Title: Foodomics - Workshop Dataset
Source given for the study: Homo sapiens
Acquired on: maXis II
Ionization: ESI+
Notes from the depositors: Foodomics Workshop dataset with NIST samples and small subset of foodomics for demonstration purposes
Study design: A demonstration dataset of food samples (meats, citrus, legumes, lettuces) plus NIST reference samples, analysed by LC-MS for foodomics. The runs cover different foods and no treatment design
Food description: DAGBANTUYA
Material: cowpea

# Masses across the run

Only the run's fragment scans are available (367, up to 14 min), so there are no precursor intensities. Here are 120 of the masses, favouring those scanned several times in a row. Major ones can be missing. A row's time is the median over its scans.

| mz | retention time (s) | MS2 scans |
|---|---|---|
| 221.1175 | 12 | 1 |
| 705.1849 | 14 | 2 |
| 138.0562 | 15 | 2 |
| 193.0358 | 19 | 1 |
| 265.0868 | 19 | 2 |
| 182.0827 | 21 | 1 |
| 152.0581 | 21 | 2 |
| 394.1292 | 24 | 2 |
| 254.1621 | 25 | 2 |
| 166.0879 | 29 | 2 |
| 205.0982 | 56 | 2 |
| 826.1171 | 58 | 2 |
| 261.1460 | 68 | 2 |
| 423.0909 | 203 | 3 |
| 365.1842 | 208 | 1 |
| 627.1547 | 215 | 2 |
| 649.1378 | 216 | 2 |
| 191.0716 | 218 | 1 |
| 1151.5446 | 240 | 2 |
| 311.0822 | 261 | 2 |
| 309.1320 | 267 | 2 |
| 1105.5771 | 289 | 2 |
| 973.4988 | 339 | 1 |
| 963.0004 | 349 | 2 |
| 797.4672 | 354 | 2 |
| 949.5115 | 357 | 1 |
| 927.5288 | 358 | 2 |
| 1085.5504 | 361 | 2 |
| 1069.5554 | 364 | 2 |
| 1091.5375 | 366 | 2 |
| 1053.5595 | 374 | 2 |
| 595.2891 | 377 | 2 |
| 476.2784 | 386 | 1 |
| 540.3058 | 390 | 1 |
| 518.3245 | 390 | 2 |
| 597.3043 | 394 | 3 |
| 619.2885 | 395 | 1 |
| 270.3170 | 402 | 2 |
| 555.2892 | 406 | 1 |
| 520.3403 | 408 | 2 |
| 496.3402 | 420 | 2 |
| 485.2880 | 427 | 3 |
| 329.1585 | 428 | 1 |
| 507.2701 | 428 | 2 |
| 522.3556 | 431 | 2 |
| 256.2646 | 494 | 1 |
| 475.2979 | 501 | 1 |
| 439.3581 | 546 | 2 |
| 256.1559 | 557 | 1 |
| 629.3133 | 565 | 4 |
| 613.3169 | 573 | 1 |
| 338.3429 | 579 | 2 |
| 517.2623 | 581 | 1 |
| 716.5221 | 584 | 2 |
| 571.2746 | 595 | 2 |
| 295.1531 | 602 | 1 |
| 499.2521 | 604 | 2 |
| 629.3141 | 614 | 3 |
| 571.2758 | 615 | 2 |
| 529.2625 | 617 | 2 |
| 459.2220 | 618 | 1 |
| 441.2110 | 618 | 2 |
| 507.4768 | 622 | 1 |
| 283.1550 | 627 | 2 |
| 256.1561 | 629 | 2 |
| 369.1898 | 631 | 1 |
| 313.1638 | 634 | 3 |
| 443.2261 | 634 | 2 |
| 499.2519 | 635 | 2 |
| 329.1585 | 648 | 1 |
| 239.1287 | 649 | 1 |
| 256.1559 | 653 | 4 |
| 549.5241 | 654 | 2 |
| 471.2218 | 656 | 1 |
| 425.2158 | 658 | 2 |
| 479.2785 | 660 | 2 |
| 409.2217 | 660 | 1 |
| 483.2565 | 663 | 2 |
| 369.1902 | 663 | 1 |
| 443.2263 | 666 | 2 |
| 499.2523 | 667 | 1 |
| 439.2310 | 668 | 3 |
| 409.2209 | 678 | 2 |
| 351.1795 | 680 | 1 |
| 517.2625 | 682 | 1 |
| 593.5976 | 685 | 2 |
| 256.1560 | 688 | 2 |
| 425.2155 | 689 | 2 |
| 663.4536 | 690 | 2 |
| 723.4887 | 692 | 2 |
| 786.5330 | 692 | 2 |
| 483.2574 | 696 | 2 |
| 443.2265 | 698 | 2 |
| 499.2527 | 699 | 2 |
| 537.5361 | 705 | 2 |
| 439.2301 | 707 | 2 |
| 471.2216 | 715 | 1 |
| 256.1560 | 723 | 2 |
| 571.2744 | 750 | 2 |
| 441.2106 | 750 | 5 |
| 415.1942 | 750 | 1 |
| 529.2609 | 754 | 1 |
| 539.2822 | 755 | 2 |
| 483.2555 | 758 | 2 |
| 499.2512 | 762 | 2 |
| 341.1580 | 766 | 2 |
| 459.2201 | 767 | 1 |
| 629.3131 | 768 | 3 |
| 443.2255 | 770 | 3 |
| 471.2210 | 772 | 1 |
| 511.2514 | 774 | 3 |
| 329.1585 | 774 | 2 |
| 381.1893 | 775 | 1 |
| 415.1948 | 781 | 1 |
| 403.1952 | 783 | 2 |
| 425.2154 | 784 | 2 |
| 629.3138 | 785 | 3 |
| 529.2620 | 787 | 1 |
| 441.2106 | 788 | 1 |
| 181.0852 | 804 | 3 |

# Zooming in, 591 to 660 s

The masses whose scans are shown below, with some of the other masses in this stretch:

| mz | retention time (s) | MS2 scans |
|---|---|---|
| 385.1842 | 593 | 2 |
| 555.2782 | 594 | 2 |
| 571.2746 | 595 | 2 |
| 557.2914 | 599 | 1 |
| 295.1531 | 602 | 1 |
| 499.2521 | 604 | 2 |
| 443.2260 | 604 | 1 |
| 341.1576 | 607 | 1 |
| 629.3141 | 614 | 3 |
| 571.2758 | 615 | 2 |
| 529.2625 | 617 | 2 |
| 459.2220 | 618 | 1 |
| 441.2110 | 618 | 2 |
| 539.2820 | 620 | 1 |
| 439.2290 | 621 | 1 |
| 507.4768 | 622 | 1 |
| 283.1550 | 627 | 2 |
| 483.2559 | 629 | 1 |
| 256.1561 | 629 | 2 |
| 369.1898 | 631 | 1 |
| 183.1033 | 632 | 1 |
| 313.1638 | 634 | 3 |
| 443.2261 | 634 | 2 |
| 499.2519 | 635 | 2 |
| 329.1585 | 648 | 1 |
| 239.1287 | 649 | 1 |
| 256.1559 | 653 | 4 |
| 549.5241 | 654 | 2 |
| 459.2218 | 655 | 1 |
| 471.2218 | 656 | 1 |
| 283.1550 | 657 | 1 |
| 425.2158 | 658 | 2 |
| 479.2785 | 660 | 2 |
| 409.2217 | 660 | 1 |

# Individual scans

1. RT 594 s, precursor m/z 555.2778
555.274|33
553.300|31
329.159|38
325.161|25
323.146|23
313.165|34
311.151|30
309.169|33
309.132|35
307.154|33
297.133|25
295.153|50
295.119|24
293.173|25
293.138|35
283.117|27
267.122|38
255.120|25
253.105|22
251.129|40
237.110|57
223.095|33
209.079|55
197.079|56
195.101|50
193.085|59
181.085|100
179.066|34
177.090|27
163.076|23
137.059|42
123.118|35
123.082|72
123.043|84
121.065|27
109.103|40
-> No formula scored well. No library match.

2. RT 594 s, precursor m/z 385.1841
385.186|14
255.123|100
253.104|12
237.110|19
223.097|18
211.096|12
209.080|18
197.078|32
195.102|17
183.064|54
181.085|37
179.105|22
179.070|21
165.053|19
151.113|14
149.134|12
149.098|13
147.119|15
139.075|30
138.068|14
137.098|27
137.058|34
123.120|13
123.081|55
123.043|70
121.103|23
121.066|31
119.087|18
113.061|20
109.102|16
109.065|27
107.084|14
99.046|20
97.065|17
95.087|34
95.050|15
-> No formula scored well. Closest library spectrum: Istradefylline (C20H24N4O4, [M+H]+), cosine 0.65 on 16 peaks; too weak to name it.

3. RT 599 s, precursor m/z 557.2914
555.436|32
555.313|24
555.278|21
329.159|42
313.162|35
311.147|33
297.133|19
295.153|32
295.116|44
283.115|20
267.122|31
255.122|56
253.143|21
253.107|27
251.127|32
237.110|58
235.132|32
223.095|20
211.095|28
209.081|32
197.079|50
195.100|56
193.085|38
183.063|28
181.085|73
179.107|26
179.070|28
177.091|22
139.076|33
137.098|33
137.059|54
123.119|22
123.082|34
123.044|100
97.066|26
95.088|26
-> By mass alone: 123.119 C9H15+, 95.088 C7H11+. No formula scored well. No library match.

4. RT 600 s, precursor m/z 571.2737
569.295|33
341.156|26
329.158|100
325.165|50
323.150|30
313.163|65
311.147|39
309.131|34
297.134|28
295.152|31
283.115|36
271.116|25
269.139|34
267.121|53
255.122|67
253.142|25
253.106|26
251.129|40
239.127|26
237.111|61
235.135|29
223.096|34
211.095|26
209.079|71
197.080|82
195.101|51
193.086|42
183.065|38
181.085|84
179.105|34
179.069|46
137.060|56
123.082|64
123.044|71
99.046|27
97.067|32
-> Ranked ion formulas (unconfirmed): C26H44NaO12+, score 0.12. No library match.

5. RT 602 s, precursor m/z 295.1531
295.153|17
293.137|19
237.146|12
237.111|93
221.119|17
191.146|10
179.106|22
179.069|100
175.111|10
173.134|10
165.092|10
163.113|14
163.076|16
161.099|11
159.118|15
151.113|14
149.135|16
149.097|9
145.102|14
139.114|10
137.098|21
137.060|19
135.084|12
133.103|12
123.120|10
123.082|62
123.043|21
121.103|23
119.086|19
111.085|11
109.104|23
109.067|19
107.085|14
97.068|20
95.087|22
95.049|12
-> Neutral losses: C5H8O4 to 163.113, C6H10O5 to 133.103. By mass alone: 149.135 C11H17+, 123.120 C9H15+, 121.103 C9H13+, 109.104 C8H13+, 95.087 C7H11+. Ranked ion formulas (unconfirmed): C14H22F3O3+, score 0.09. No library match.

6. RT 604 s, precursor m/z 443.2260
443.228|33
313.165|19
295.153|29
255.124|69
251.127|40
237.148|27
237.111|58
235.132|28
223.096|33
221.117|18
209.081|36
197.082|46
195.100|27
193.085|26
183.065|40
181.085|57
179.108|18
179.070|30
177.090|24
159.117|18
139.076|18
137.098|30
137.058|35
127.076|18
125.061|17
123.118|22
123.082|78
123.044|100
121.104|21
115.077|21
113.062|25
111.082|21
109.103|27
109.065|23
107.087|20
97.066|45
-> Likely formula C20H36O9 ([M+Na]+, ion C20H36NaO9+). Estimated probability 0.71.
Annotated peaks:
443.228: precursor
295.153: C14H24NaO5+
251.127: C12H20NaO4+
237.148: C12H22NaO3+
235.132: C12H20NaO3+
193.085: C9H14NaO3+
183.065: C7H12NaO4+
181.085: C8H14NaO3+
177.090: C9H14NaO2+
137.098: C9H13O+
127.076: C7H11O2+
125.061: C7H9O2+
123.118: C9H15+
121.104: C9H13+
115.077: C6H11O2+
113.062: C6H9O2+
111.082: C7H11O+
109.103: C8H13+
107.087: C8H11+
97.066: C6H9O+

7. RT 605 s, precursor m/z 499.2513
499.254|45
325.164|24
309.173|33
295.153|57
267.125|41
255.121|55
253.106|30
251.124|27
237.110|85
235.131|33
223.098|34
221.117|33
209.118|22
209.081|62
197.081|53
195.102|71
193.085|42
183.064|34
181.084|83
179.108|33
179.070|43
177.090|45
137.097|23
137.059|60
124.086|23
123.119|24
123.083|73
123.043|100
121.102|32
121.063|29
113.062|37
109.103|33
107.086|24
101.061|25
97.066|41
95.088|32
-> By mass alone: 123.119 C9H15+, 109.103 C8H13+, 95.088 C7H11+. No formula scored well. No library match.

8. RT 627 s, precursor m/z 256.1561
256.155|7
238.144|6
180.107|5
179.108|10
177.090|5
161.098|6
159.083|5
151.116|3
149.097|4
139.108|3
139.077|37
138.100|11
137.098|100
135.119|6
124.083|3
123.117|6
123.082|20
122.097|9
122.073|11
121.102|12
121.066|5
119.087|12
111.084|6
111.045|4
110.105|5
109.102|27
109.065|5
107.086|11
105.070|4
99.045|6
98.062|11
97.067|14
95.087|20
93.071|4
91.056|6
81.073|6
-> Ion formula C13H22NO4+; adduct and structure open. Estimated probability 0.97.
Annotated peaks:
256.155: precursor
238.144: C13H20NO3+ (H2O lost)
161.098: C11H13O+
159.083: C11H11O+
139.077: C8H11O2+
137.098: C9H13O+
135.119: C10H15+
123.117: C9H15+
122.097: C8H12N+
121.102: C9H13+
121.066: C8H9O+
119.087: C9H11+
109.102: C8H13+
109.065: C7H9O+
107.086: C8H11+
105.070: C8H9+
99.045: C5H7O2+
98.062: C5H8NO+
97.067: C6H9O+
95.087: C7H11+
93.071: C7H9+
91.056: C7H7+

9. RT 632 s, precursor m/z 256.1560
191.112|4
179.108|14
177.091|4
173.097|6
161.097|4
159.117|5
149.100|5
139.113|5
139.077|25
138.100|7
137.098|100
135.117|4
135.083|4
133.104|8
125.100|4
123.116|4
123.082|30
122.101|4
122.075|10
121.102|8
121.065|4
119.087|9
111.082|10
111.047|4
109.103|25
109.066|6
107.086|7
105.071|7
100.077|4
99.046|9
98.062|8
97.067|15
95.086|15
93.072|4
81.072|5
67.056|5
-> Ion formula C13H22NO4+; adduct and structure open. Estimated probability 0.97.
Annotated peaks:
173.097: C12H13O+
161.097: C11H13O+
159.117: C12H15+
139.113: C9H15O+
139.077: C8H11O2+
137.098: C9H13O+
135.083: C9H11O+
133.104: C10H13+
121.102: C9H13+
119.087: C9H11+
111.082: C7H11O+
111.047: C6H7O2+
109.103: C8H13+
109.066: C7H9O+
107.086: C8H11+
105.071: C8H9+
99.046: C5H7O2+
98.062: C5H8NO+
97.067: C6H9O+
95.086: C7H11+
93.072: C7H9+
81.072: C6H9+
67.056: C5H7+

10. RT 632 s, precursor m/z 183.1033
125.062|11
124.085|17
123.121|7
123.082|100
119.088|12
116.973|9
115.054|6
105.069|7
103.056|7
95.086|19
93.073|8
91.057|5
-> Ion formula C10H15O3+; adduct and structure open. Estimated probability 0.99.
Annotated peaks:
125.062: C7H9O2+ (C3H6O lost)
119.088: C9H11+ (CH2O2 + H2O lost)
115.054: C9H7+
103.056: C8H7+
95.086: C7H11+ (C3H4O3 lost)
93.073: C7H9+ (C3H6O3 lost)

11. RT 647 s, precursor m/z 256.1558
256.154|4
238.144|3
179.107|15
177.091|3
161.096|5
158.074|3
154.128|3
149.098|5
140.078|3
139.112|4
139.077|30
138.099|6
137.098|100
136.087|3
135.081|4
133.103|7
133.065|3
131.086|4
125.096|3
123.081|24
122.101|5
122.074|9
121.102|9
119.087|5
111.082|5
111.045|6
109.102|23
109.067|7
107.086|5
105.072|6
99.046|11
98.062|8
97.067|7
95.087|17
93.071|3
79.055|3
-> Ion formula C13H22NO4+; adduct and structure open. Estimated probability 0.97.
Annotated peaks:
256.154: precursor
161.096: C11H13O+
149.098: C10H13O+
139.077: C8H11O2+
137.098: C9H13O+
135.081: C9H11O+
133.103: C10H13+
121.102: C9H13+
119.087: C9H11+
111.082: C7H11O+
111.045: C6H7O2+
109.102: C8H13+
109.067: C7H9O+
107.086: C8H11+
105.072: C8H9+
99.046: C5H7O2+
98.062: C5H8NO+
97.067: C6H9O+
95.087: C7H11+

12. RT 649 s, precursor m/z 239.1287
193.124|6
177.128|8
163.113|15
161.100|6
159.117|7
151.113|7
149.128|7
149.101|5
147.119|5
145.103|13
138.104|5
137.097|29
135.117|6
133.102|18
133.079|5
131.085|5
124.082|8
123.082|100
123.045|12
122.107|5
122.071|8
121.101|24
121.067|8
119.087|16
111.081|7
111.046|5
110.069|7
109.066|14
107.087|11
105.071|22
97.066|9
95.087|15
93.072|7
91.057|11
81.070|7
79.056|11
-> Ion formula C13H19O4+; adduct and structure open. Estimated probability 0.96.
Candidates for C13H18O4 [M+H]+, with the chance of each:
CC12C=CC3(OO1)C(C)(C)CCC(=O)C3(C)O2 (0.13)
other (0.87)
Annotated peaks:
193.124: C12H17O2+ (CH2O2 lost)
177.128: C12H17O+ (CH2O3 lost)
163.113: C11H15O+ (C2H4O3 lost)
161.100: C11H13O+ (C2H6O3 lost)
159.117: C12H15+ (CH4O4 lost)
151.113: C10H15O+ (C3H4O3 lost)
147.119: C11H15+ (C2H4O4 lost)
145.103: C11H13+ (C2H6O4 lost)
137.097: C9H13O+
135.117: C10H15+
133.102: C10H13+
131.085: C10H11+
121.101: C9H13+
121.067: C8H9O+
119.087: C9H11+
111.081: C7H11O+
111.046: C6H7O2+
109.066: C7H9O+
107.087: C8H11+
105.071: C8H9+
97.066: C6H9O+
95.087: C7H11+
93.072: C7H9+
81.070: C6H9+
79.056: C6H7+

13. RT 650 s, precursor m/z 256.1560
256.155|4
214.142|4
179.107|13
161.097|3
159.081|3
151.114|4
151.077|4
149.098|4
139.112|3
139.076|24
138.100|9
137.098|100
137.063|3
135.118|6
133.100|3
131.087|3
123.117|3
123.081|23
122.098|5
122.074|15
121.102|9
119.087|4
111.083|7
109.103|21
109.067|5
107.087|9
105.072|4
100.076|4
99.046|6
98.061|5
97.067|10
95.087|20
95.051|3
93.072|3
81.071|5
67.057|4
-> Ion formula C13H22NO4+; adduct and structure open. Estimated probability 0.97.
Annotated peaks:
256.155: precursor
151.114: C10H15O+
151.077: C9H11O2+
139.076: C8H11O2+
137.098: C9H13O+
135.118: C10H15+
122.098: C8H12N+
121.102: C9H13+
119.087: C9H11+
111.083: C7H11O+
109.103: C8H13+
109.067: C7H9O+
107.087: C8H11+
99.046: C5H7O2+
98.061: C5H8NO+
97.067: C6H9O+
95.087: C7H11+
81.071: C6H9+

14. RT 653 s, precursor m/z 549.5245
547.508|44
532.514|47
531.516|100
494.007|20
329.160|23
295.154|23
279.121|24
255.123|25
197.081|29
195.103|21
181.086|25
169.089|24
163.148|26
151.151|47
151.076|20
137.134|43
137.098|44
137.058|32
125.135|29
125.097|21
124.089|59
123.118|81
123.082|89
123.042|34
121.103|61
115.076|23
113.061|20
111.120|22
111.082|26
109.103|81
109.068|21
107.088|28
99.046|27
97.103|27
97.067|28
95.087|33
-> The ion is best explained as C36H69O3+.
Annotated peaks:
531.516: C36H67O2+ (H2O lost)
169.089: C9H13O3+
163.148: C12H19+
151.151: C11H19+
151.076: C9H11O2+
137.134: C10H17+
137.098: C9H13O+
125.135: C9H17+
125.097: C8H13O+
123.118: C9H15+
121.103: C9H13+
115.076: C6H11O2+
113.061: C6H9O2+
111.120: C8H15+
111.082: C7H11O+
109.103: C8H13+
109.068: C7H9O+
107.088: C8H11+
99.046: C5H7O2+
97.103: C7H13+
97.067: C6H9O+
95.087: C7H11+

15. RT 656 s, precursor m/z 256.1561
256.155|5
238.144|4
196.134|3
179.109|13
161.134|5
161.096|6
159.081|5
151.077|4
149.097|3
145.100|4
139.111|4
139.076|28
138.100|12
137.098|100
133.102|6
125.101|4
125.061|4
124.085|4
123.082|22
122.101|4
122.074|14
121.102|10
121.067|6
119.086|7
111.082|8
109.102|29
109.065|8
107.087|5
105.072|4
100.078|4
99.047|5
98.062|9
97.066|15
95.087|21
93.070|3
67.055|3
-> Ion formula C13H22NO4+; adduct and structure open. Estimated probability 0.97.
Annotated peaks:
256.155: precursor
161.134: C12H17+ (CH5NO4 lost)
161.096: C11H13O+
159.081: C11H11O+
139.076: C8H11O2+
137.098: C9H13O+
133.102: C10H13+
125.061: C7H9O2+
121.102: C9H13+
121.067: C8H9O+
119.086: C9H11+
111.082: C7H11O+
109.102: C8H13+
109.065: C7H9O+
107.087: C8H11+
99.047: C5H7O2+
98.062: C5H8NO+
97.066: C6H9O+
95.087: C7H11+

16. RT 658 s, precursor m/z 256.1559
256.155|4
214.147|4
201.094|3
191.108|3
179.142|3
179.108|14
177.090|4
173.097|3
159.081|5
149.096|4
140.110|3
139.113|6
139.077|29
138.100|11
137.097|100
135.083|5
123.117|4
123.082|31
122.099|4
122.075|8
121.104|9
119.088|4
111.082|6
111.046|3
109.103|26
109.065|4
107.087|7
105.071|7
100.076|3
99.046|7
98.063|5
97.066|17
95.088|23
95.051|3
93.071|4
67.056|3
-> Ion formula C13H22NO4+; adduct and structure open. Estimated probability 0.97.
Annotated peaks:
256.155: precursor
159.081: C11H11O+
149.096: C10H13O+
139.113: C9H15O+
139.077: C8H11O2+
137.097: C9H13O+
135.083: C9H11O+
122.099: C8H12N+
121.104: C9H13+
111.082: C7H11O+
109.103: C8H13+
107.087: C8H11+
105.071: C8H9+
99.046: C5H7O2+
98.063: C5H8NO+
97.066: C6H9O+
95.088: C7H11+
93.071: C7H9+

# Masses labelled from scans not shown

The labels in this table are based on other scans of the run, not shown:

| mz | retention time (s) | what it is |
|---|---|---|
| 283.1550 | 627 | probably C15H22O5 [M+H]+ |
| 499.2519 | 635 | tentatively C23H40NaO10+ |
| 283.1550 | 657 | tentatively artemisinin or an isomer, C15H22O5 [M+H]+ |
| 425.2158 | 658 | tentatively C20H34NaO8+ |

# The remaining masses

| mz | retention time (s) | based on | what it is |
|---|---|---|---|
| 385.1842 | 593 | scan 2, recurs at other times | unknown (perhaps background, or a peak's tail) |
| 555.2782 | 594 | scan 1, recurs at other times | unknown (perhaps background, or a peak's tail) |
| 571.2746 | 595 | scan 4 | unknown |
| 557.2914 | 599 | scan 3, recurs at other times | unknown (perhaps background, or a peak's tail) |
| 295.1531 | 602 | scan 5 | unknown |
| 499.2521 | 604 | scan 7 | unknown |
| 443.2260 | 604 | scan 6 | probably C20H36O9 [M+Na]+ |
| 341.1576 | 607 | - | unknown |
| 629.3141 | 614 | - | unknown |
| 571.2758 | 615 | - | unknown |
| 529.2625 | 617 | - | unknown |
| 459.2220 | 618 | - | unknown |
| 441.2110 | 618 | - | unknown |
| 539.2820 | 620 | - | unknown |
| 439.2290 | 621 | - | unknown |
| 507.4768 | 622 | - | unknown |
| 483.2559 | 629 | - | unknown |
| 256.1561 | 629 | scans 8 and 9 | C13H22NO4+ |
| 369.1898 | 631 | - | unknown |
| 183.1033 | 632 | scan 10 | C10H15O3+ |
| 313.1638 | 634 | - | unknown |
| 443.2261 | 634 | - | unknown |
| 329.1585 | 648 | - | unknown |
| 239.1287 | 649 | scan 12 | C13H19O4+ |
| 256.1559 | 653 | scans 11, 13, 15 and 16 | C13H22NO4+ |
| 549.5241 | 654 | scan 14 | C36H69O3+ |
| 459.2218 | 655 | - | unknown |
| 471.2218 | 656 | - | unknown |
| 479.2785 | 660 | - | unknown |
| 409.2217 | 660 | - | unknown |